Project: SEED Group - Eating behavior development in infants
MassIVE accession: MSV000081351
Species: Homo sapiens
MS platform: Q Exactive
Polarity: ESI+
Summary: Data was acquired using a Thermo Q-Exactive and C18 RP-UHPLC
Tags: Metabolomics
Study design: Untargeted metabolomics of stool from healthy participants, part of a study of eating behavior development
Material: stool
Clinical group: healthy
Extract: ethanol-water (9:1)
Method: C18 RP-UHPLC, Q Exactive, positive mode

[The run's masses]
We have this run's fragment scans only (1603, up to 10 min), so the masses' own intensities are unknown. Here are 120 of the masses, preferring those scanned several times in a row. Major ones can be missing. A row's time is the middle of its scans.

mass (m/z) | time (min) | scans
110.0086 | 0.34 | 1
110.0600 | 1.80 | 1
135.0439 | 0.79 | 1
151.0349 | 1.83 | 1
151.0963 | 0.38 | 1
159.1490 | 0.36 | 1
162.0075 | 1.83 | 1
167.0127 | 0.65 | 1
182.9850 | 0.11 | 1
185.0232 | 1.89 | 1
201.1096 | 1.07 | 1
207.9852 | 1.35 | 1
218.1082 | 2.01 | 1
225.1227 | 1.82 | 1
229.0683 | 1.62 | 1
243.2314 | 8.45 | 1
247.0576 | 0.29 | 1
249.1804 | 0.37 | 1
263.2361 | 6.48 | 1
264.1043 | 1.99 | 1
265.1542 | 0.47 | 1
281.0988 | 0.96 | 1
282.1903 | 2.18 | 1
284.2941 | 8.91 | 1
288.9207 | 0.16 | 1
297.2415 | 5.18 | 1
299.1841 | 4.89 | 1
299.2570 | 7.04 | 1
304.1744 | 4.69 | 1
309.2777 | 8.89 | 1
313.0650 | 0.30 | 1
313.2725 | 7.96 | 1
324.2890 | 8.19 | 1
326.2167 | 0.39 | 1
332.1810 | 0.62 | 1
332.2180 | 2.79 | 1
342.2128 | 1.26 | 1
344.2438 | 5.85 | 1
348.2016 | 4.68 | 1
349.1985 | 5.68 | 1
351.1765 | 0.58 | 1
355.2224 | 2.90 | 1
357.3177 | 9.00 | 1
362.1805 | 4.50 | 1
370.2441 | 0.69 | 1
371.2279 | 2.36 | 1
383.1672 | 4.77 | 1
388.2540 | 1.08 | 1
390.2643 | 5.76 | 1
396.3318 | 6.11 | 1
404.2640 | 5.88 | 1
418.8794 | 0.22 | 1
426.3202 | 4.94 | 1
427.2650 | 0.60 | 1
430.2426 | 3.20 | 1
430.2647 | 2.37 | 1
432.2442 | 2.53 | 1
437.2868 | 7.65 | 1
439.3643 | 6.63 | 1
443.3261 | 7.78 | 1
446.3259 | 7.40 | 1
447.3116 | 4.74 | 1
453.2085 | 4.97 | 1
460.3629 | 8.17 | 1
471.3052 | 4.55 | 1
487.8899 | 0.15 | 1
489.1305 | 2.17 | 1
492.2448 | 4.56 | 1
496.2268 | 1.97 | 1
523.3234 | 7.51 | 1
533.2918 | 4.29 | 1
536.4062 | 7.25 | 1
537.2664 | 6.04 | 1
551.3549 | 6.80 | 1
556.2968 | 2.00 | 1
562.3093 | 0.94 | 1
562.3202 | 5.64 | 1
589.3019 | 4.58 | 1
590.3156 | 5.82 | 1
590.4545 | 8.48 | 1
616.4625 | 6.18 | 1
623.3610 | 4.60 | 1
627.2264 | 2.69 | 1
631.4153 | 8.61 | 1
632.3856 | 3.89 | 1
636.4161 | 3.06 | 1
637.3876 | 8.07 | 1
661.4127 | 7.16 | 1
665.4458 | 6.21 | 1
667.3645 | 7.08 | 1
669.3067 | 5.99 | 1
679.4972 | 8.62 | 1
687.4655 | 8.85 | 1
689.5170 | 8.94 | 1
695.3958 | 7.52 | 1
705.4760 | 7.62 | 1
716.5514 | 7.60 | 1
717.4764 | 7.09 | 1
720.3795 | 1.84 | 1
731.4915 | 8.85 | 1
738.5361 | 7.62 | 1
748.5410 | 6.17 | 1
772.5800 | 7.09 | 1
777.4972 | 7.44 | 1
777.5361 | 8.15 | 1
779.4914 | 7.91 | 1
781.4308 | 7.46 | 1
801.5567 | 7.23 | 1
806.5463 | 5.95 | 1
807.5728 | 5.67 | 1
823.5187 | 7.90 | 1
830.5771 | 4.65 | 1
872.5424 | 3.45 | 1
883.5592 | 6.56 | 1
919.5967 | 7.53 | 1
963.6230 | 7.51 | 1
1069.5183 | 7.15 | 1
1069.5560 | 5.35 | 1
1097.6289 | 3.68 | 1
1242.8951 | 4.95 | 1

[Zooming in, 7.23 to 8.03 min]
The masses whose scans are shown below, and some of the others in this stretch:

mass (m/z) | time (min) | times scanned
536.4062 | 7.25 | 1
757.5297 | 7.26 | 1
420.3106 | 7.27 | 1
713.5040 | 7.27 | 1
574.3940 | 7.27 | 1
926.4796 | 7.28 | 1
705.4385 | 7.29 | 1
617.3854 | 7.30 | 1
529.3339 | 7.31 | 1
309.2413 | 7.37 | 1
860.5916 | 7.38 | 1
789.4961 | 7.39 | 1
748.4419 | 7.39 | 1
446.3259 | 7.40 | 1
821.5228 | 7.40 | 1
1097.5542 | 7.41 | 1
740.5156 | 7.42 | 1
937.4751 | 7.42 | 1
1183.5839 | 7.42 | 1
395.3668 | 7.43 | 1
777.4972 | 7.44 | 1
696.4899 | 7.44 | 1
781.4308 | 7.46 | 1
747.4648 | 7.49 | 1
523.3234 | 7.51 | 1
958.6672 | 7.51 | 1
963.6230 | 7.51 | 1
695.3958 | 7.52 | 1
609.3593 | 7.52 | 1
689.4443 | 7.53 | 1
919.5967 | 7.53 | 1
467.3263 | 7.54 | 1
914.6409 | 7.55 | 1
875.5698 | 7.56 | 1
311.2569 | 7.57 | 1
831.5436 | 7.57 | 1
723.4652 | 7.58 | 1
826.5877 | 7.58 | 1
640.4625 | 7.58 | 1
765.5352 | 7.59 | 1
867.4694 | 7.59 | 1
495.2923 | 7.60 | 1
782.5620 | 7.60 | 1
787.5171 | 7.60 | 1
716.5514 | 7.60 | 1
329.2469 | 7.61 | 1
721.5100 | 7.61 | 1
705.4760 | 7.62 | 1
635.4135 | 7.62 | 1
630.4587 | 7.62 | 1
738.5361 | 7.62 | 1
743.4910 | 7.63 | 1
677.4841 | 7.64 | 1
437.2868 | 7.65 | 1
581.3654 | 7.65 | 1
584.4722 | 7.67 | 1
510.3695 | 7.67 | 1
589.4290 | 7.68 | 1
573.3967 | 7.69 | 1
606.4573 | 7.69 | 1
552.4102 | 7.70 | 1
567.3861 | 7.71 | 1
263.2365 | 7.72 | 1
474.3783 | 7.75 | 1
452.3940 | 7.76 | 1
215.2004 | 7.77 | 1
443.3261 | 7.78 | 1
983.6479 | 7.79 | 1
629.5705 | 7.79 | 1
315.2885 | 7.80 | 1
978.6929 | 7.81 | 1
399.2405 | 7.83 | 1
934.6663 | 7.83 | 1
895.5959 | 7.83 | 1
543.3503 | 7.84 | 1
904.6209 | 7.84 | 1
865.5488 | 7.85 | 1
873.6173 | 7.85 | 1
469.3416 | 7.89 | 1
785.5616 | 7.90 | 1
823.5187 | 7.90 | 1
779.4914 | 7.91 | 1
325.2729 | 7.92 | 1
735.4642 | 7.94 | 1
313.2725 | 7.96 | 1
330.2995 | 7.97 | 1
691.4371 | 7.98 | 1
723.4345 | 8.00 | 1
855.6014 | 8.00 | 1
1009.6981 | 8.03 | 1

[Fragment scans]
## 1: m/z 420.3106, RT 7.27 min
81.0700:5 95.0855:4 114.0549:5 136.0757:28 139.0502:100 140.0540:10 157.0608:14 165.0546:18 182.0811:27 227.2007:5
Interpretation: Assigned product ions: 227.2007 C14H27O2+, 182.0811 C9H12NO3+, 165.0546 C9H9O3+, 136.0757 C8H10NO+, 114.0549 C5H8NO2+, 81.0700 C6H9+. Ion formula C25H42NO4+; adduct and structure open. Much of the strong signal is not assigned to this ion.

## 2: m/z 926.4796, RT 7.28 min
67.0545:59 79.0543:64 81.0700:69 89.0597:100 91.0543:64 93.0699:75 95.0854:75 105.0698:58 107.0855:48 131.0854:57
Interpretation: Low-mass fragments fit 95.0854 C7H11+, 93.0699 C7H9+, 89.0597 C4H9O2+, 81.0700 C6H9+, 79.0543 C6H7+. Commonly read as 89.0597 (polyethylene glycol unit), though other structures fit.

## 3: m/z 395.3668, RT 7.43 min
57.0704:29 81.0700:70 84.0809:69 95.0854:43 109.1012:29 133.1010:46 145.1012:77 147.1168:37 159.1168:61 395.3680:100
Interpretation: Low-mass fragments fit 159.1168 C12H15+, 145.1012 C11H13+, 95.0854 C7H11+, 84.0809 C5H10N+, 81.0700 C6H9+. Commonly read as 84.0809 (lysine or pipecolate immonium), though other structures fit.

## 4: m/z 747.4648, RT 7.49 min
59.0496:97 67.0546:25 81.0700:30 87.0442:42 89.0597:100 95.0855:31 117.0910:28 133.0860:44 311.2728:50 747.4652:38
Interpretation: Low-mass fragments fit 95.0855 C7H11+, 89.0597 C4H9O2+, 87.0442 C4H7O2+, 81.0700 C6H9+, 59.0496 C3H7O+. Commonly read as 89.0597 (polyethylene glycol unit), though other structures fit. Ranked ion formulas (unconfirmed): C42H67O11+, score 0.19.

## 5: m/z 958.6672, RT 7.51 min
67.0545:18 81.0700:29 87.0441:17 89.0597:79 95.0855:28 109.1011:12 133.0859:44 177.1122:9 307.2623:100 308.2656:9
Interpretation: Tentative composition C48H96NO17+. Confidence 0.62.
Possible structures for C48H92O17 [M+NH4]+ (probability): CCCCCC=CCC=CCCCCCCCC(=O)OCCOCCOCCOCCOCCOCCOCCOCCOCCOCCOCCOCCOCCOCCOCCO (in silico) (15%); other (85%)

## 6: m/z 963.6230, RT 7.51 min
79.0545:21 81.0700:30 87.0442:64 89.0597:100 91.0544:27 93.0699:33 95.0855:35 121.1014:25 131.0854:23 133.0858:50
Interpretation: Low-mass fragments fit 95.0855 C7H11+, 93.0699 C7H9+, 89.0597 C4H9O2+, 87.0442 C4H7O2+, 81.0700 C6H9+. Commonly read as 89.0597 (polyethylene glycol unit), though other structures fit.

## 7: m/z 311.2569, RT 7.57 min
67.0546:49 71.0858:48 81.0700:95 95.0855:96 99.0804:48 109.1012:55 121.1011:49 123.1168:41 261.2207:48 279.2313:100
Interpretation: Ion formula C19H35O3+; adduct and structure open. Confidence 1.00.

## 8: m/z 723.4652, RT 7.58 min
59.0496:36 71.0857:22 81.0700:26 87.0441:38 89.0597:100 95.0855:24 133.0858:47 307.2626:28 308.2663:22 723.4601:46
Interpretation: Likely formula C38H68O11 ([M+Na]+, ion C38H68NaO11+). This ion alone may not settle the call. Confidence 0.72.

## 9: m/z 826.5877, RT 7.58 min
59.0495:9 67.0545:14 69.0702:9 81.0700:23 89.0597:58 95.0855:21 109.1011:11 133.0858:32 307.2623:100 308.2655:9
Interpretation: Likely formula C42H80O14 ([M+NH4]+, ion C42H84NO14+). Confidence 0.77.
Possible structures for C42H80O14 [M+NH4]+ (probability): CCCCCC=CCC=CCCCCCCCC(=O)OCCOCCOCCOCCOCCOCCOCCOCCOCCOCCOCCOCCO (in silico) (18%); other (82%)

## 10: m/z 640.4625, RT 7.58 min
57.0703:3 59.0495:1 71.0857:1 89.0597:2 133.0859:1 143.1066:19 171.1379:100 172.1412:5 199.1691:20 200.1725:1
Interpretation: Tentatively CCCCCCCC(=O)OCCOCCOCCOCCOCCOCCOCCOCCOC(=O)CCCCCCC or a related isomer (C32H62O11, [M+NH4]+). Confidence 0.53. Class: Fatty Acyls.
Possible structures for C32H62O11 [M+NH4]+ (probability): CCCCCCCC(=O)OCCOCCOCCOCCOCCOCCOCCOCCOC(=O)CCCCCCC (35%); CCCCCCCCCC(=O)OCCOCCOCCOCCOCCOCCOCCOCCOC(=O)CCCCC (32%); other (33%)

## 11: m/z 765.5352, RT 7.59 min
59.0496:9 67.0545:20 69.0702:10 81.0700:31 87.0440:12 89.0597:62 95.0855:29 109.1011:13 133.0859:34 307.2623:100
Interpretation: Tentative composition C38H78NaO13+. This ion alone may not settle the call. Confidence 0.73.

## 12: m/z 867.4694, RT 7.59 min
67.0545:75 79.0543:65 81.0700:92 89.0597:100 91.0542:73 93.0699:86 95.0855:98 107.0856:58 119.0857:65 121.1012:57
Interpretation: Tentative composition C43H72NaO16+. This ion alone may not settle the call. Confidence 0.73.

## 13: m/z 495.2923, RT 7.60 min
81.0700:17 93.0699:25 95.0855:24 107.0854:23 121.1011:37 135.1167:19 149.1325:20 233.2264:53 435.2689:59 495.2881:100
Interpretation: Low-mass fragments fit 149.1325 C11H17+, 121.1011 C9H13+, 107.0854 C8H11+, 95.0855 C7H11+, 93.0699 C7H9+. Ranked ion formulas (unconfirmed): C22H43N2O10+, score 0.11; C25H44NaO8+, score 0.09.

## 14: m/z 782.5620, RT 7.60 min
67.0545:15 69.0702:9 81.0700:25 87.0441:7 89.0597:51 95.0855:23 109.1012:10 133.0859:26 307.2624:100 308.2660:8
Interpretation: Likely formula C40H76O13 ([M+NH4]+, ion C40H80NO13+). Confidence 0.78.
Possible structures for C40H76O13 [M+NH4]+ (probability): CCCCCC=CCC=CCCCCCCCC(=O)OCCOCCOCCOCCOCCOCCOCCOCCOCCOCCOCCO (in silico) (20%); other (80%)

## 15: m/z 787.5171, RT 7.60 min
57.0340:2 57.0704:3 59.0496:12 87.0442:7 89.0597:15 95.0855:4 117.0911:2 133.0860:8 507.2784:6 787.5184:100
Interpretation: Appears at about the same time as scan 14, and together they fit one molecule, C40H76O13, as [M+NH4]+ there and [M+Na]+ here. That would make the ion C40H76NaO13+.

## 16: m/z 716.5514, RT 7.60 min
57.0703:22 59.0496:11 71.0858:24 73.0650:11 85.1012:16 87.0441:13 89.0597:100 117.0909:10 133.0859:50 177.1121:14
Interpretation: Tentatively CCCCCCCCCCCCCCOCCOCCOCCOCCOCCOCCOCCOCCOCCOCCOCCO or a related isomer (C36H74O12, [M+NH4]+). Confidence 0.55. Class: Organooxygen compounds.

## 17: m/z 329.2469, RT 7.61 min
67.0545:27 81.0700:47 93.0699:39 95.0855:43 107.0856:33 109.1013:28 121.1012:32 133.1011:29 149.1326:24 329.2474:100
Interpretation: Ion formula C22H33O2+; adduct and structure open. Confidence 1.00.

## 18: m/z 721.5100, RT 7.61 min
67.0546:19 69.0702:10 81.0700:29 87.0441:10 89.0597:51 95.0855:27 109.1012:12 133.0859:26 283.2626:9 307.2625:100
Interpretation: Appears at about the same time as scan 16, and the two masses fit one molecule, C36H74O12, as [M+NH4]+ there and [M+Na]+ here. So this ion is probably C36H74NaO12+.

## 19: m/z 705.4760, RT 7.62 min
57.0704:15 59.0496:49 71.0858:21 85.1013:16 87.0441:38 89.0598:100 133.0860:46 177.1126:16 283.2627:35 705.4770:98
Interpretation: Likely formula C35H70O12 ([M+Na]+, ion C35H70NaO12+). This ion alone may not settle the call. Confidence 0.76.

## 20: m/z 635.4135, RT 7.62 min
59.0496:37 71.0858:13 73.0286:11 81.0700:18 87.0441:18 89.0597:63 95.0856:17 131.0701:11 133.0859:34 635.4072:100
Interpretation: Low-mass fragments fit 95.0856 C7H11+, 89.0597 C4H9O2+, 87.0441 C4H7O2+, 81.0700 C6H9+, 59.0496 C3H7O+. Commonly read as 89.0597 (polyethylene glycol unit), though other structures fit. Ranked ion formulas (unconfirmed): C36H59O9+, score 0.34.

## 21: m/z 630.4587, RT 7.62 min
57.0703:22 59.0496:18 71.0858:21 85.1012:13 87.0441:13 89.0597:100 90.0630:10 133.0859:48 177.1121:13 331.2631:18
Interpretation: Low-mass fragments fit 89.0597 C4H9O2+, 85.1012 C6H13+, 71.0858 C5H11+, 59.0496 C3H7O+, 57.0703 C4H9+. Commonly read as 89.0597 (polyethylene glycol unit), though other structures fit. Ranked ion formulas (unconfirmed): C34H64NO9+, score 0.23.

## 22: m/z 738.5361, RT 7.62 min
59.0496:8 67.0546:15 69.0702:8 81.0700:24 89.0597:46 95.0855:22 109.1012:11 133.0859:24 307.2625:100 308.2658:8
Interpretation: Assigned ions: 307.2625 C20H35O2+, 95.0855 C7H11+, 89.0597 C4H9O2+, 81.0700 C6H9+. Tentatively CCCCCC=CCC=CCCCCCCCC(=O)OCCOCCOCCOCCOCCOCCOCCOCCOCCOCCO or a related isomer (C38H72O12, [M+NH4]+). Confidence 0.67.

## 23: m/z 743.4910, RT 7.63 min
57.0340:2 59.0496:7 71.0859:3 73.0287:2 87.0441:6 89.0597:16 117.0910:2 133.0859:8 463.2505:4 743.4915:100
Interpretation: Elutes with scan 16, and together they fit one molecule, C36H74O12, as [M+NH4]+ there and [M+2Na-H]+ here. Going by this scan only: Tentatively CCCCCC=CCC=CCCCCCCCC(=O)OCCOCCOCCOCCOCCOCCOCCOCCOCCOCCO or a related isomer (C38H72O12, [M+Na]+). This ion alone may not settle the call. Confidence 0.61.

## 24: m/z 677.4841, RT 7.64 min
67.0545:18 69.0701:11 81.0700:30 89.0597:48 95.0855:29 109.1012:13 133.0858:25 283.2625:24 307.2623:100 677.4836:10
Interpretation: Tentative composition C34H70NaO11+. This ion alone may not settle the call. Confidence 0.69.

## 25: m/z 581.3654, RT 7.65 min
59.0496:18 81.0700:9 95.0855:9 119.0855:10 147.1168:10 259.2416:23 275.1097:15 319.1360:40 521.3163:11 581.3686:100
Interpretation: Low-mass fragments fit 147.1168 C11H15+, 119.0855 C9H11+, 95.0855 C7H11+, 81.0700 C6H9+, 59.0496 C3H7O+.

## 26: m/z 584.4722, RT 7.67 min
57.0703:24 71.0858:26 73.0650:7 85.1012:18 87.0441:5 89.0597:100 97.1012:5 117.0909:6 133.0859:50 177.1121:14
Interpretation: Tentatively CCCCCCCCCCCCCCOCCOCCOCCOCCOCCOCCOCCOCCO or a related isomer (C30H62O9, [M+NH4]+). Confidence 0.50.

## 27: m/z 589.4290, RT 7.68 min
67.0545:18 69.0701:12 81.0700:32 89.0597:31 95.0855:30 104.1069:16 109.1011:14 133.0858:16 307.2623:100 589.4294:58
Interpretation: Comes out with scan 26, and together they fit one molecule, C30H62O9, as [M+NH4]+ there and [M+Na]+ here. The ion is then C30H62NaO9+.

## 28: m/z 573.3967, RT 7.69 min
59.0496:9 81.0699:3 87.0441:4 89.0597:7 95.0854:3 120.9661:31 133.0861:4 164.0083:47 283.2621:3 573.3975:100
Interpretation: Likely formula C29H58O9 ([M+Na]+, ion C29H58NaO9+). This ion alone may not settle the call. Confidence 0.88.

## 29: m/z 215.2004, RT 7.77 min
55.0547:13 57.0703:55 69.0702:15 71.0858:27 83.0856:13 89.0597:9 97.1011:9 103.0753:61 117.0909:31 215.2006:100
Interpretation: Likely formula C13H26O2 ([M+H]+, ion C13H27O2+). Confidence 0.99.
Possible structures for C13H26O2 [M+H]+ (probability): Methyl laurate, CCCCCCCCCCCC(=O)OC (36%); other (64%)

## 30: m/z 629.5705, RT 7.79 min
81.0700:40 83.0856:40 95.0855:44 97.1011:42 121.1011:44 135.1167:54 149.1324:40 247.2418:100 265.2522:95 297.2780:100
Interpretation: Fragments: 297.2780 C19H37O2+, 265.2522 C18H33O+, 247.2418 C18H31+, 135.1167 C10H15+. Ion formula C38H77O6+; adduct and structure open. Confidence 0.99.

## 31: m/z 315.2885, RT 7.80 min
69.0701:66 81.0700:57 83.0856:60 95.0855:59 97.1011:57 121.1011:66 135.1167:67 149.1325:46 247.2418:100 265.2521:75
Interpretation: Likely formula C19H38O3 ([M+H]+, ion C19H39O3+). Confidence 0.95.

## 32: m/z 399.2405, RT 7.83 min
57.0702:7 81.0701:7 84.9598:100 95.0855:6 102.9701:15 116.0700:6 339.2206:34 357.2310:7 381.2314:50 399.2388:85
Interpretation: Precursor loses H2O to 381.2314, C2H4O2 to 339.2206. Low-mass fragments fit 116.0700 C5H10NO2+, 95.0855 C7H11+, 81.0701 C6H9+, 57.0702 C4H9+.

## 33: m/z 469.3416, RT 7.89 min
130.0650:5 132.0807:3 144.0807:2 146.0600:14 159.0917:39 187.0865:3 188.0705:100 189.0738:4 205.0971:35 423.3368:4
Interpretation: Assigned product ions: 205.0971 C11H13N2O2+, 188.0705 C11H10NO2+, 159.0917 C10H11N2+. Likely formula C29H44N2O3 ([M+H]+, ion C29H45N2O3+). Confidence 0.99. Class: Carboxylic acids and derivatives.

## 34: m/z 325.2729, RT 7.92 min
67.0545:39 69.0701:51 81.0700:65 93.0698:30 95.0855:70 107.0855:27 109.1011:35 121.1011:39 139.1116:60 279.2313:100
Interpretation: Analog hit: 8-hydroxy-8-(3-octyloxiran-2-yl)octanoic acid | CCCCCCCCC1OC1C(O)CCCCCCC(=O)O | [M+H-H2O]+ | delta +28.0313 | +C2H4. Ion formula C20H37O3+. Suggests C2H4 more (chain two carbons longer, or two methyls). Treat the relationship as a lead only.

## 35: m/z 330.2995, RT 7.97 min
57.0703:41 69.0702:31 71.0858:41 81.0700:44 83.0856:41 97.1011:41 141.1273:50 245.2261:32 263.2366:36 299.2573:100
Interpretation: Assigned ions: 299.2573 C18H35O3+, 141.1273 C9H17O+. Likely formula C19H36O3 ([M+NH4]+, ion C19H40NO3+). Confidence 0.89.

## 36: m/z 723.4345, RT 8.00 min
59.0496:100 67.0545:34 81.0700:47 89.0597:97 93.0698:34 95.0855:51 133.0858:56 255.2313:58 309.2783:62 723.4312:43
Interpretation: Tentative composition C39H63O12+. A better scan would help confirm this. Confidence 0.66.

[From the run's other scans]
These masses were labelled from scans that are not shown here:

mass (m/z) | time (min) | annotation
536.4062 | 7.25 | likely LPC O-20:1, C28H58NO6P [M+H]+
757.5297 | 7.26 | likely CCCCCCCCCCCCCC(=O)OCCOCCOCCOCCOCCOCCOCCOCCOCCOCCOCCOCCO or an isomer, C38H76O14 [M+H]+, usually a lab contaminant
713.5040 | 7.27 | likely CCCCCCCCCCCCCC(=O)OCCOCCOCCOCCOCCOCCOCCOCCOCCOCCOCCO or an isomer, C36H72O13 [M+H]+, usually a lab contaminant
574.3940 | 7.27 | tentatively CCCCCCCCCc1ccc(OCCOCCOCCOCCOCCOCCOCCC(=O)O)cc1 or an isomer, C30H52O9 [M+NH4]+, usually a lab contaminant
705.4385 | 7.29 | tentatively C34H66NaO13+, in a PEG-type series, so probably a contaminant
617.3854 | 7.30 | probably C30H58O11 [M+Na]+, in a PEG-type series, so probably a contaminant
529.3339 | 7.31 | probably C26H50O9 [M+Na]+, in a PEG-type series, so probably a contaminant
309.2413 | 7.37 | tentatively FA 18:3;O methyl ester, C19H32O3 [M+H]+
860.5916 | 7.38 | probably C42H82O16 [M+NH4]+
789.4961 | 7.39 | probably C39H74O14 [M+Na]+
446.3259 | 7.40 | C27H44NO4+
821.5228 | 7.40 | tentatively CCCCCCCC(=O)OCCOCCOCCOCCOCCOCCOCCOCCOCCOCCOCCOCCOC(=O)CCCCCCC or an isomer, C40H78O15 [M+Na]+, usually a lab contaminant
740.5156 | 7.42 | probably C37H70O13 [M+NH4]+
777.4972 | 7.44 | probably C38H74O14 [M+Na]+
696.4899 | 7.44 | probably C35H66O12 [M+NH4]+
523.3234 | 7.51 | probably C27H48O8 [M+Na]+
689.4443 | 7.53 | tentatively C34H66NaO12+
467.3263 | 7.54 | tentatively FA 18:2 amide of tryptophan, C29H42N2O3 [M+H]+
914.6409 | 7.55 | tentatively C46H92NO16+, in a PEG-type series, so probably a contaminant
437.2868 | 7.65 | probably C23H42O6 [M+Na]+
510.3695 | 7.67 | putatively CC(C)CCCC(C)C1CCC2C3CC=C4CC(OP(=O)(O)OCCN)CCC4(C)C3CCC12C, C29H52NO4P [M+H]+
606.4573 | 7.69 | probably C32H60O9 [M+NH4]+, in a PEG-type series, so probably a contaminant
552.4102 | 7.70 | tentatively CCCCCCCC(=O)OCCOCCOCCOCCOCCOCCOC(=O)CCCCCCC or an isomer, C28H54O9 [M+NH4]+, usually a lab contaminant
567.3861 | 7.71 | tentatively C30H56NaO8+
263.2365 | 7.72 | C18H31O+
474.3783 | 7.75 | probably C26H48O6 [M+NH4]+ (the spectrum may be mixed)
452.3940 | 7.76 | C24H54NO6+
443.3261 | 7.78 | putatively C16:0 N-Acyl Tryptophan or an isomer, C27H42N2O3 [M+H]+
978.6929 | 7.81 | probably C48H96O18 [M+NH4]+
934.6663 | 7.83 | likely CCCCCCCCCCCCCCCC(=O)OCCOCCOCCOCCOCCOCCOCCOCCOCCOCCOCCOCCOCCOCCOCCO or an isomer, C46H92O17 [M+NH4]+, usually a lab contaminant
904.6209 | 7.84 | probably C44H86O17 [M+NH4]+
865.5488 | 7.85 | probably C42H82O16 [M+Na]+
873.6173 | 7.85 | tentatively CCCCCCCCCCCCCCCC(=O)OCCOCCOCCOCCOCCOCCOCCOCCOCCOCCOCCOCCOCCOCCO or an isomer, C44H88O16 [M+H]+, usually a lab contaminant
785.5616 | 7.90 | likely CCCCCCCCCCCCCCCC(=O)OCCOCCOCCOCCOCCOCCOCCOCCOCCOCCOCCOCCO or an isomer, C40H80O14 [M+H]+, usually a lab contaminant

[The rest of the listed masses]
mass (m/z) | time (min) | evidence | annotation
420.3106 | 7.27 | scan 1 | probably C25H42NO4+ (the spectrum may be mixed)
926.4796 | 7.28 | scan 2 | not assigned
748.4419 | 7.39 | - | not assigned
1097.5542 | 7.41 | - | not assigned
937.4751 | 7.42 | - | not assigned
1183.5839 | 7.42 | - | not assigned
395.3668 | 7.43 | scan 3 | not assigned
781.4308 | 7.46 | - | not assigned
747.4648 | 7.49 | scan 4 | not assigned
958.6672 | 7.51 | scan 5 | tentatively C48H96NO17+, in a PEG-type series, so probably a contaminant
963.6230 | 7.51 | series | probably an ethoxylated polymer, one of a series 44.026 Da apart in neutral mass
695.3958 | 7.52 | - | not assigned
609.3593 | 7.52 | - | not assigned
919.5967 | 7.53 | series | probably an ethoxylated polymer, one of a series 44.026 Da apart in neutral mass
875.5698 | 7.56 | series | probably an ethoxylated polymer, one of a series 44.026 Da apart in neutral mass
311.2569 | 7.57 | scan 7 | C19H35O3+
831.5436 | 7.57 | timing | probably [M+Na]+ of the molecule that gives 826.5877 (C42H80O14), in a PEG-type series, so probably a contaminant
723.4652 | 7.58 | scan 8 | probably C38H68O11 [M+Na]+
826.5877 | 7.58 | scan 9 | probably C42H80O14 [M+NH4]+, in a PEG-type series, so probably a contaminant
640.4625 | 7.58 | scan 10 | tentatively CCCCCCCC(=O)OCCOCCOCCOCCOCCOCCOCCOCCOC(=O)CCCCCCC or an isomer, C32H62O11 [M+NH4]+, usually a lab contaminant
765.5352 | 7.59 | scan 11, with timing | tentatively C38H78NaO13+, though it may just be [M+H]+ of the molecule that gives 782.5620 (C40H76O13)
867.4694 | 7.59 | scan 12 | tentatively C43H72NaO16+
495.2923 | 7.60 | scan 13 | not assigned
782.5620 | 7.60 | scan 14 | probably C40H76O13 [M+NH4]+, in a PEG-type series, so probably a contaminant
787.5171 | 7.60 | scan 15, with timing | probably [M+Na]+ of the molecule that gives 782.5620 (C40H76O13), in a PEG-type series, so probably a contaminant
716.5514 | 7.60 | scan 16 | tentatively CCCCCCCCCCCCCCOCCOCCOCCOCCOCCOCCOCCOCCOCCOCCOCCO or an isomer, C36H74O12 [M+NH4]+, usually a lab contaminant
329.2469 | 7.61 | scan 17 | C22H33O2+
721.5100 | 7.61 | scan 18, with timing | probably [M+Na]+ of the molecule that gives 716.5514 (C36H74O12), usually a lab contaminant
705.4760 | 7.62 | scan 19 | probably C35H70O12 [M+Na]+
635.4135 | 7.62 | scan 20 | not assigned
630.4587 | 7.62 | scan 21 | not assigned
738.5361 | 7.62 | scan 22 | tentatively CCCCCC=CCC=CCCCCCCCC(=O)OCCOCCOCCOCCOCCOCCOCCOCCOCCOCCO or an isomer, C38H72O12 [M+NH4]+, usually a lab contaminant
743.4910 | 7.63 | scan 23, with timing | tentatively CCCCCC=CCC=CCCCCCCCC(=O)OCCOCCOCCOCCOCCOCCOCCOCCOCCOCCO or an isomer, C38H72O12 [M+Na]+, usually a lab contaminant, though it may just be [M+2Na-H]+ of the molecule that gives 716.5514 (C36H74O12), usually a lab contaminant
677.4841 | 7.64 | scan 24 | tentatively C34H70NaO11+
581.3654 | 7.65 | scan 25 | not assigned
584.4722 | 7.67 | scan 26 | tentatively CCCCCCCCCCCCCCOCCOCCOCCOCCOCCOCCOCCOCCO or an isomer, C30H62O9 [M+NH4]+, usually a lab contaminant
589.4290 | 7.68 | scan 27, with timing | probably [M+Na]+ of the molecule that gives 584.4722 (tentatively CCCCCCCCCCCCCCOCCOCCOCCOCCOCCOCCOCCOCCO or an isomer), usually a lab contaminant
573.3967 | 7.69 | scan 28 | probably C29H58O9 [M+Na]+
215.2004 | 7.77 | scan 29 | probably C13H26O2 [M+H]+
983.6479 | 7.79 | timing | probably [M+Na]+ of the molecule that gives 978.6929 (C48H96O18)
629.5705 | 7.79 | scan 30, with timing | probably [2M+H]+ of the molecule that gives 315.2885 (C19H38O3)
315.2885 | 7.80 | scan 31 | probably C19H38O3 [M+H]+
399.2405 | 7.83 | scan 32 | not assigned
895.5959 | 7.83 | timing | probably [M+Na]+ of the molecule that gives 873.6173 (C44H88O16), usually a lab contaminant
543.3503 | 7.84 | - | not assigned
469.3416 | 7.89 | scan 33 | probably C29H44N2O3 [M+H]+
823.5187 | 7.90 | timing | probably [M+K]+ of the molecule that gives 785.5616 (C40H80O14), usually a lab contaminant
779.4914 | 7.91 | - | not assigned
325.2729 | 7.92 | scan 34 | C20H37O3+
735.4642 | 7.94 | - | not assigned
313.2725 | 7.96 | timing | probably [M+H]+ of the molecule that gives 330.2995 (C19H36O3)
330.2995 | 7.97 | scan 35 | probably C19H36O3 [M+NH4]+
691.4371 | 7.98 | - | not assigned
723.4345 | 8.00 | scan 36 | tentatively C39H63O12+
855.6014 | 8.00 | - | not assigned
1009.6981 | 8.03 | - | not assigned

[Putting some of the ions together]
- At 7.58 min, 2 masses probably come from one molecule, C42H80O14, in a PEG-type series, so probably a contaminant: 826.5877 [M+NH4]+ and 831.5436 [M+Na]+.
- At 7.60 min, 2 masses probably come from one molecule, C40H76O13, in a PEG-type series, so probably a contaminant: 782.5620 [M+NH4]+ and 787.5171 [M+Na]+.
- At 7.60 min, 2 masses probably come from one molecule, tentatively CCCCCCCCCCCCCCOCCOCCOCCOCCOCCOCCOCCOCCOCCOCCOCCO or an isomer (C36H74O12), usually a lab contaminant: 716.5514 [M+NH4]+ and 721.5100 [M+Na]+.
- At 7.67 min, 2 masses probably come from one molecule, tentatively CCCCCCCCCCCCCCOCCOCCOCCOCCOCCOCCOCCOCCO or an isomer (C30H62O9), usually a lab contaminant: 584.4722 [M+NH4]+ and 589.4290 [M+Na]+.
- At 7.80 min, 2 masses probably come from one molecule, C19H38O3: 315.2885 [M+H]+ and 629.5705 [2M+H]+.
- At 7.81 min, 2 masses probably come from one molecule, C48H96O18: 978.6929 [M+NH4]+ and 983.6479 [M+Na]+.
- At 7.85 min, 2 masses probably come from one molecule, tentatively CCCCCCCCCCCCCCCC(=O)OCCOCCOCCOCCOCCOCCOCCOCCOCCOCCOCCOCCOCCOCCO or an isomer (C44H88O16), usually a lab contaminant: 873.6173 [M+H]+ and 895.5959 [M+Na]+.
- At 7.90 min, 2 masses probably come from one molecule, likely CCCCCCCCCCCCCCCC(=O)OCCOCCOCCOCCOCCOCCOCCOCCOCCOCCOCCOCCO or an isomer (C40H80O14), usually a lab contaminant: 785.5616 [M+H]+ and 823.5187 [M+K]+.
- At 7.97 min, 2 masses probably come from one molecule, C19H36O3: 330.2995 [M+NH4]+ and 313.2725 [M+H]+.